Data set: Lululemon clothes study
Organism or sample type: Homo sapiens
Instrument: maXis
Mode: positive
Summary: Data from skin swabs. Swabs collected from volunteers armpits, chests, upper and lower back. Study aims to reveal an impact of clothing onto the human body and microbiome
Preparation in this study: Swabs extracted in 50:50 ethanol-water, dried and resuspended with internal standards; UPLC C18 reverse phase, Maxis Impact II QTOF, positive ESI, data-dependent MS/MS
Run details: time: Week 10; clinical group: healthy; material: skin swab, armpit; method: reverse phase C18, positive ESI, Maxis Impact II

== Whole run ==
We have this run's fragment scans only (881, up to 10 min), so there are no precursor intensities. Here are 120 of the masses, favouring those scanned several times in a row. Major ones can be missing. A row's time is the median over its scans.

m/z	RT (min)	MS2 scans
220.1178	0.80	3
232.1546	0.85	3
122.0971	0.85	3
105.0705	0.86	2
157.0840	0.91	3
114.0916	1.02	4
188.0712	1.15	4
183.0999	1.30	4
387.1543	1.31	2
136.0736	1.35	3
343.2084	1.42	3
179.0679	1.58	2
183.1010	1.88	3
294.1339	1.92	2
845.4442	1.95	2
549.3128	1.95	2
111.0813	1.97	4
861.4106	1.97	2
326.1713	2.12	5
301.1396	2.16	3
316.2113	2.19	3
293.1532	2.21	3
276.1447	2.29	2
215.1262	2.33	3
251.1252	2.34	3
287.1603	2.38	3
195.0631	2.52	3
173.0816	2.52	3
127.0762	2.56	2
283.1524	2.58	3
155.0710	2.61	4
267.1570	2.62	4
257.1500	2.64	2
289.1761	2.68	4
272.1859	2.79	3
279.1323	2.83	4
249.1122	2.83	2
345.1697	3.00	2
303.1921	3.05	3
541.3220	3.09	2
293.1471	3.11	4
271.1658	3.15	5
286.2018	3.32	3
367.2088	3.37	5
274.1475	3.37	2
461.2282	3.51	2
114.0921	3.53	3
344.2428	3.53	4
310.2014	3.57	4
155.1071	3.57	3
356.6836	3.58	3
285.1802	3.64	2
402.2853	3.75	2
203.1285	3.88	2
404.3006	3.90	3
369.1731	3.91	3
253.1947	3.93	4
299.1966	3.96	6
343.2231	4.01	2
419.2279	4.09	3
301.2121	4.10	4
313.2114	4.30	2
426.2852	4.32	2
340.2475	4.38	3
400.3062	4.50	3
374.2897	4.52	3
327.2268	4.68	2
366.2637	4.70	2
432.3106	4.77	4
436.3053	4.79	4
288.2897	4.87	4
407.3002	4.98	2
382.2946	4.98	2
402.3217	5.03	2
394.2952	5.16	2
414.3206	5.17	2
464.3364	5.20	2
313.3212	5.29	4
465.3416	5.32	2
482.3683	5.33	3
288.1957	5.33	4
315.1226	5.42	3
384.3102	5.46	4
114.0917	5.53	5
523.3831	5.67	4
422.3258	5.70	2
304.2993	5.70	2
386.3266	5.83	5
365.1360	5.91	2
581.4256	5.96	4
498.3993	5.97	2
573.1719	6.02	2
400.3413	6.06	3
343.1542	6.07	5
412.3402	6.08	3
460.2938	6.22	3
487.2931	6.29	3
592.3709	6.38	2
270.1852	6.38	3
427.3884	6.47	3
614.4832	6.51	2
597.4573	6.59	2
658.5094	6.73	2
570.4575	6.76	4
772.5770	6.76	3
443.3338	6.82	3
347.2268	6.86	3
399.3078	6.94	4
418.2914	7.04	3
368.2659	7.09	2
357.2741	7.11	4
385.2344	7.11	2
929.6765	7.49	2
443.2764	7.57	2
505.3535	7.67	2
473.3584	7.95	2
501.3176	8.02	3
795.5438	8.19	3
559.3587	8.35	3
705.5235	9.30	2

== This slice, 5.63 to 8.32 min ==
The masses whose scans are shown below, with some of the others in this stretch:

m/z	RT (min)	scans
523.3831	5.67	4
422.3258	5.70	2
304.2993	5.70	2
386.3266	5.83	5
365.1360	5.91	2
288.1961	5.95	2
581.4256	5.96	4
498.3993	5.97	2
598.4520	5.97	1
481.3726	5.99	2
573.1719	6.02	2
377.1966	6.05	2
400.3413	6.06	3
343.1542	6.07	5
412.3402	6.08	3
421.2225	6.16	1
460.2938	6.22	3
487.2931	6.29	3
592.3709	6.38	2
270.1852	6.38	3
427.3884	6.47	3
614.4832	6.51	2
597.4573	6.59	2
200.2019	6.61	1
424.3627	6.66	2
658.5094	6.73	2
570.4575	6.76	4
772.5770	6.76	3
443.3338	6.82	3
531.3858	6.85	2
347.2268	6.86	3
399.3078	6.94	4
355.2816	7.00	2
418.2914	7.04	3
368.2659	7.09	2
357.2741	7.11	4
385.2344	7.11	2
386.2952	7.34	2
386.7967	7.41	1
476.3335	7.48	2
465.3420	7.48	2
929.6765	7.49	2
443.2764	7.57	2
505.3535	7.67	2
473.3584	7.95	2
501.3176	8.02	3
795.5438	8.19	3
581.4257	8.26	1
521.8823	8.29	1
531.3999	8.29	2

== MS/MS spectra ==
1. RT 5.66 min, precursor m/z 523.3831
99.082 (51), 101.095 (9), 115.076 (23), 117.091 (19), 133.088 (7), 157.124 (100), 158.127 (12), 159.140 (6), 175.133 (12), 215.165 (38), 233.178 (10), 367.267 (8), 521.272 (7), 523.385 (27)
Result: C27H55O9+; most likely C27H54O9 as [M+H]+. No structure assigned. Class: Organooxygen compounds.
Possible structures for C27H54O9 [M+H]+ (probability): 14% C=CCOCC(C)OCC(C)OCC(C)OCC(C)OCC(C)OCC(C)OCC(C)OCC(C)O (in silico); 4% C=CCOC(C)COC(C)COC(C)COC(C)COC(C)COC(C)COC(C)COC(C)CO (in silico); 82% none of these
Peak formulas, by exact mass: 99.082 C6H11O+; 101.095 C6H13O+; 115.076 C6H11O2+; 117.091 C6H13O2+; 133.088 C6H13O3+; 157.124 C9H17O2+; 175.133 C9H19O3+; 215.165 C12H23O3+; 233.178 C12H25O4+; 367.267 C18H39O7+; 523.385 C27H55O9+ (precursor)

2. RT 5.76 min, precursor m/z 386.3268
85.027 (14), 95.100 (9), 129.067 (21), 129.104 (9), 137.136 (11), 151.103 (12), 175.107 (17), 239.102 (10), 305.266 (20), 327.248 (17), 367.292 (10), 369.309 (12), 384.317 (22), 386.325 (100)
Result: Level 3: CAR 15:0 | C22H43NO4 | [M+H]+. The spectrum gives chain length, not branching or attachment site.
Peak formulas, by exact mass: 85.027 C4H5O2+; 305.266 C17H37O4+ loss of C5H7N; 386.325 C22H44NO4+ (precursor)

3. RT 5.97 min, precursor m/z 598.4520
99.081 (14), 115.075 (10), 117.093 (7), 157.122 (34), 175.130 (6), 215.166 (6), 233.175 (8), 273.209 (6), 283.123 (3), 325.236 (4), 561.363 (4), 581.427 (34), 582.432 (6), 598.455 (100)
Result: C30H64NO10+; most likely C30H60O10 as [M+NH4]+. No structure assigned.
Possible structures for C30H60O10 [M+NH4]+ (probability): 10% C=CCOCC(C)OCC(C)OCC(C)OCC(C)OCC(C)OCC(C)OCC(C)OCC(C)OCC(C)O (in silico); 5% C=CCOC(C)COC(C)COC(C)COC(C)COC(C)COC(C)COC(C)COC(C)COC(C)CO (in silico); 3% CCC(C)(C)C(=O)OCC(C)OCC(C)OCC(C)OCC(C)OCC(C)OCC(C)OCC(C)OCC(C)O; 82% none of these
Peak formulas, by exact mass: 99.081 C6H11O+; 115.075 C6H11O2+; 117.093 C6H13O2+; 157.122 C9H17O2+; 215.166 C12H23O3+; 233.175 C12H25O4+; 325.236 C19H33O4+; 581.427 C30H61O10+ loss of NH3; 598.455 C30H64NO10+ (precursor)

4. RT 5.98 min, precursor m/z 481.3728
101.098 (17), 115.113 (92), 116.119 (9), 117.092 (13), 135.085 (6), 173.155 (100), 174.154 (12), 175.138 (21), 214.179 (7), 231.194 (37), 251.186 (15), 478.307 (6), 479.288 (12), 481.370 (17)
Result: C25H53O8+; most likely C25H52O8 as [M+H]+. No structure assigned. Class: Organooxygen compounds.
Possible structures for C25H52O8 [M+H]+ (probability): 15% CCCCOCC(C)OCC(C)OCC(C)OCC(C)OCC(C)OCC(C)OCC(C)O; 15% CC(C)COC(C)COC(C)COC(C)COC(C)COC(C)COC(C)COC(C)CO; 6% CCCCOC(C)COC(C)COC(C)COC(C)COC(C)COC(C)COC(C)CO; 4% CCC(C)OCC(C)OCC(C)OCC(C)OCC(C)OCC(C)OCC(C)OCC(C)O; 60% none of these
Peak formulas, by exact mass: 115.113 C7H15O+; 117.092 C6H13O2+; 173.155 C10H21O2+; 231.194 C13H27O3+; 251.186 C12H27O5+; 481.370 C25H53O8+ (precursor)

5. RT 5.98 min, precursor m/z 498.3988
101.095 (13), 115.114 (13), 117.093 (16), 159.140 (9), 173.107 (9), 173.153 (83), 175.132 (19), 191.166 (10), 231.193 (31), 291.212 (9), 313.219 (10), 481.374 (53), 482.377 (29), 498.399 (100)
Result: Appears at about the same time as scan 4, and together they fit one molecule, C25H52O8, as [M+H]+ there and [M+NH4]+ here. So this ion is probably C25H56NO8+.
Peak formulas, by exact mass: 101.095 C6H13O+; 115.114 C7H15O+; 159.140 C9H19O2+; 173.153 C10H21O2+; 175.132 C9H19O3+; 191.166 C10H23O3+; 481.374 C25H53O8+ loss of NH3; 498.399 C25H56NO8+ (precursor)

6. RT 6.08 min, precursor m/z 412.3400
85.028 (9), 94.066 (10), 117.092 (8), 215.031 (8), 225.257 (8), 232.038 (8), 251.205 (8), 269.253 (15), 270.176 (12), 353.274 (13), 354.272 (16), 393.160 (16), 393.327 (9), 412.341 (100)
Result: acylcarnitine; CAR 17:1; C24H45NO4; [M+H]+. Double-bond position and branching are not determined.
Peak formulas, by exact mass: 85.028 C4H5O2+; 94.066 C6H8N+; 117.092 C6H13O2+; 225.257 C16H33+; 412.341 C24H46NO4+ (precursor)

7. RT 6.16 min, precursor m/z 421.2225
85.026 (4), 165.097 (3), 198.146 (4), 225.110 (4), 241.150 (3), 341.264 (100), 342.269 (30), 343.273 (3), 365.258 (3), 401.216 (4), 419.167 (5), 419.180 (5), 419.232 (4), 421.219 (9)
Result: C18H38NaO7S+; most likely C18H38O7S as [M+Na]+. No structure assigned. Class: Organic sulfuric acids and derivatives.
Possible structures for C18H38O7S [M+Na]+ (probability): 51% 2-[2-(2-dodecoxyethoxy)ethoxy]ethyl hydrogen sulfate, CCCCCCCCCCCCOCCOCCOCCOS(=O)(=O)O; 49% none of these
Peak formulas, by exact mass: 341.264 C18H38NaO4+ loss of SO3; 421.219 C18H38NaO7S+ (precursor)

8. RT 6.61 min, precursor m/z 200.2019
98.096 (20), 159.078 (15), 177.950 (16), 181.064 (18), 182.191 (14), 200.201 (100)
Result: C12H26NO+; most likely C12H25NO as [M+H]+. No structure assigned.

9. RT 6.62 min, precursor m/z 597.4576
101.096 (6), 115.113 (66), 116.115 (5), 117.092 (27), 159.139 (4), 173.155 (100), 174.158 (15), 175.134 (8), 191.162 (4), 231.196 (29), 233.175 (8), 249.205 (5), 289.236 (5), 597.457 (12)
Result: Ion formula C31H65O10+; adduct and structure open. Class: Organooxygen compounds.
Peak formulas, by exact mass: 101.096 C6H13O+; 115.113 C7H15O+; 117.092 C6H13O2+; 159.139 C9H19O2+; 173.155 C10H21O2+; 175.134 C9H19O3+; 191.162 C10H23O3+; 231.196 C13H27O3+; 233.175 C12H25O4+; 249.205 C13H29O4+; 289.236 C16H33O4+; 597.457 C31H65O10+ (precursor)

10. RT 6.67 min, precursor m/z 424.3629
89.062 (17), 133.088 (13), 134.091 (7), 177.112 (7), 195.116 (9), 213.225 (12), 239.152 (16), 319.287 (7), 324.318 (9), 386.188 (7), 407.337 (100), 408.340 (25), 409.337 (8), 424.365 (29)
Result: [M+NH4]+ of C22H46O6; probably Laureth-5, CCCCCCCCCCCCOCCOCCOCCOCCOCCO or a near isomer.
Peak formulas, by exact mass: 239.152 C10H23O6+; 407.337 C22H47O6+ loss of NH3

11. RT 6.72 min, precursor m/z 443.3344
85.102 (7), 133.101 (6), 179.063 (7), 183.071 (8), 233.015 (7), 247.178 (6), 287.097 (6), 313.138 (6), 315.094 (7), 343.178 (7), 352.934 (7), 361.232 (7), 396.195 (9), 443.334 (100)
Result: Best ion formula, uncertain: C23H48NaO6+. This ion alone may not settle the call.

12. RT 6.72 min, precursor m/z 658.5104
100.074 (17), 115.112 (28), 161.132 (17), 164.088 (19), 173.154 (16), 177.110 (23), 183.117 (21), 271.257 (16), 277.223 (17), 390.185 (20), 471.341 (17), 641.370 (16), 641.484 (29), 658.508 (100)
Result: Ion formula C33H72NO11+; adduct and structure open. This scan alone may not settle the call.

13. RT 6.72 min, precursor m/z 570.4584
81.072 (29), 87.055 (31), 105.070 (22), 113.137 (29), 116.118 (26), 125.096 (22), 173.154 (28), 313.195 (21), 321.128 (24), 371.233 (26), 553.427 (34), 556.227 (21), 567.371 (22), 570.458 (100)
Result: Ion formula C29H64NO9+; adduct and structure open. This scan alone may not settle the call. Much of the strong signal is not assigned to this ion.

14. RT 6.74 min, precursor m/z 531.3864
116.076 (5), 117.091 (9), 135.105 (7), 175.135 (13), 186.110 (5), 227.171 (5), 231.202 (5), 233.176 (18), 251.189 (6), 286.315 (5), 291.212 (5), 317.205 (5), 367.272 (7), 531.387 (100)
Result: Best ion formula, uncertain: C27H56NaO8+. This ion alone may not settle the call.

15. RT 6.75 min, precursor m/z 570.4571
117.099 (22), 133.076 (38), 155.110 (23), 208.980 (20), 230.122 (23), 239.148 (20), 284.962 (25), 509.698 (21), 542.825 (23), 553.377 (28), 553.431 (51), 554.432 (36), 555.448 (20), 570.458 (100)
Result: Ion formula C29H64NO9+; adduct and structure open. This scan alone may not settle the call. Much of the strong signal is not assigned to this ion.

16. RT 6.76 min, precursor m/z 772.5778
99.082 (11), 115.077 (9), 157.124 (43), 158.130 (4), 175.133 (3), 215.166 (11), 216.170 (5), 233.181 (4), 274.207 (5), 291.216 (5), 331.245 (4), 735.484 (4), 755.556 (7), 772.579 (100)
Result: Mass differences fit NH3 to 755.556. Small ions: 115.077 C6H11O2+, 99.082 C6H11O+.

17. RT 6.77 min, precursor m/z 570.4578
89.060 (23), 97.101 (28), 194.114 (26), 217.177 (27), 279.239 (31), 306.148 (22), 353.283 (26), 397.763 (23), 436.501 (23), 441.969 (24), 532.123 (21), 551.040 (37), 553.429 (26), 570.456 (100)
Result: Ion formula C29H64NO9+; adduct and structure open. This scan alone may not settle the call. Much of the strong signal is not assigned to this ion.

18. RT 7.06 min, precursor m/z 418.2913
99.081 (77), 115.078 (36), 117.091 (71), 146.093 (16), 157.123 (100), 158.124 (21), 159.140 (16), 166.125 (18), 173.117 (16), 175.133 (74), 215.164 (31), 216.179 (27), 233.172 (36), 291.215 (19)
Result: Ranked ion formulas (unconfirmed): C20H40N3O6+ 0.08. Small ions: 159.140 C9H19O2+.

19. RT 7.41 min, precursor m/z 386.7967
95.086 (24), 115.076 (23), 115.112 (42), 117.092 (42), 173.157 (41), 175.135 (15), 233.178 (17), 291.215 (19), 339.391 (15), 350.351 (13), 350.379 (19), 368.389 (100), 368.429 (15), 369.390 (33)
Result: Small ions: 95.086 C7H11+.

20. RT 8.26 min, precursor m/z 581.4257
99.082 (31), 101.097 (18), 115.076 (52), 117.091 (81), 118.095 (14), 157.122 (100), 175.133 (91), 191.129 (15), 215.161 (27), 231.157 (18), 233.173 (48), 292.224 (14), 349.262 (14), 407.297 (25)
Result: C30H61O10+; most likely C30H60O10 as [M+H]+. No structure assigned.
Possible structures (probability): 8% PPG (10), CC(O)COC(C)COC(C)COC(C)COC(C)COC(C)COC(C)COC(C)COC(C)COC(C)CO as [M+H-H2O]+; 3% 1,5,9,13,17,21,25,29,33,37-decaoxacyclotetracontane, C1COCCCOCCCOCCCOCCCOCCCOCCCOCCCOCCCOCCCOC1 as [M+H]+; 89% none of these
Peak formulas, by exact mass: 99.082 C6H11O+; 101.097 C6H13O+; 115.076 C6H11O2+; 117.091 C6H13O2+; 157.122 C9H17O2+; 175.133 C9H19O3+; 191.129 C9H19O4+; 231.157 C12H23O4+; 233.173 C12H25O4+; 349.262 C18H37O6+; 407.297 C21H43O7+

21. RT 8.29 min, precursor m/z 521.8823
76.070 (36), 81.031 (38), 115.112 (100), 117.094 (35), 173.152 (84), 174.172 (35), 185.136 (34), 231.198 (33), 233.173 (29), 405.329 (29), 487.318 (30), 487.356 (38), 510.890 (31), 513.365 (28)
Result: Small ions: 174.172 C7H20N5+.

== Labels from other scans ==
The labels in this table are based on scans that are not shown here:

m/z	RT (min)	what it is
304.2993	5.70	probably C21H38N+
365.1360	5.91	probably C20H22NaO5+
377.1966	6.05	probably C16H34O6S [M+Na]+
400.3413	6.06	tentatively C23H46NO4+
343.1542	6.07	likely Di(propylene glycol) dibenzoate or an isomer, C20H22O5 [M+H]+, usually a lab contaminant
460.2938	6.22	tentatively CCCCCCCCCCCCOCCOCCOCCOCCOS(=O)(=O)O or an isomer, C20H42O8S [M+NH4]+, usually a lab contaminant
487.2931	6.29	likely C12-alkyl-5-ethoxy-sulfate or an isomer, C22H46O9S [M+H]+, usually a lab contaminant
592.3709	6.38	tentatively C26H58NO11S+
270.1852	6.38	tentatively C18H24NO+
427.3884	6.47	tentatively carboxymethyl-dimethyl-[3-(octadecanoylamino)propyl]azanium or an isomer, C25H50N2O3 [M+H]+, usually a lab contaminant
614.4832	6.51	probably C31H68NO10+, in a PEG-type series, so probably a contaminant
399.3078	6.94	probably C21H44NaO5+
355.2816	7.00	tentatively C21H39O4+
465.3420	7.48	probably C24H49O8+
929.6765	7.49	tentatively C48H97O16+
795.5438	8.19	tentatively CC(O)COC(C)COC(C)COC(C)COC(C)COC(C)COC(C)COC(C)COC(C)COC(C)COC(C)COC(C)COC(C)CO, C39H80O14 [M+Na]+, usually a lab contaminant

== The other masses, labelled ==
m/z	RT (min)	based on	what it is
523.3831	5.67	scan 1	probably C27H54O9 [M+H]+
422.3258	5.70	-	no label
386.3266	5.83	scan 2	CAR 15:0, C22H43NO4 [M+H]+
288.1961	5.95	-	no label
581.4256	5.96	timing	probably [M+H]+ of the molecule that gives 598.4520 (C30H60O10)
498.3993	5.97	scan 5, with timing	probably [M+NH4]+ of the molecule that gives 481.3726 (C25H52O8)
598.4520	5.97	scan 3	probably C30H60O10 [M+NH4]+
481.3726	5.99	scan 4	probably C25H52O8 [M+H]+
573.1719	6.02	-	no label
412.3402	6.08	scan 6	CAR 17:1, C24H45NO4 [M+H]+
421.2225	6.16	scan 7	probably C18H38O7S [M+Na]+
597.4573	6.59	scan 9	C31H65O10+
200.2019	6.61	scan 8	probably C12H25NO [M+H]+
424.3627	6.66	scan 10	likely Laureth-5 or an isomer, C22H46O6 [M+NH4]+, usually a lab contaminant
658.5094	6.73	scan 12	probably C33H72NO11+, in a PEG-type series, so probably a contaminant
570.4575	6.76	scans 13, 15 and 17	probably C29H64NO9+ (the spectrum may be mixed), in a PEG-type series, so probably a contaminant
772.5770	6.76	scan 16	no label
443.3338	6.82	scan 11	tentatively C23H48NaO6+
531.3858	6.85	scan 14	tentatively C27H56NaO8+
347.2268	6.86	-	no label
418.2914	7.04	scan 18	no label
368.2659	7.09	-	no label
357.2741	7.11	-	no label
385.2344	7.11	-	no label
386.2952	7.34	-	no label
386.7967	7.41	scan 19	no label
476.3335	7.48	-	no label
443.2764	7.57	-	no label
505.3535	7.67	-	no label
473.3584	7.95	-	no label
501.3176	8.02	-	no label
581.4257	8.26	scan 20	probably C30H60O10 [M+H]+
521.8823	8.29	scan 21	no label
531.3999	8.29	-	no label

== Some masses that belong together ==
- At 5.97 min, 2 masses probably come from one molecule, C30H60O10: 598.4520 [M+NH4]+ and 581.4256 [M+H]+.
- At 5.99 min, 2 masses probably come from one molecule, C25H52O8: 481.3726 [M+H]+ and 498.3993 [M+NH4]+.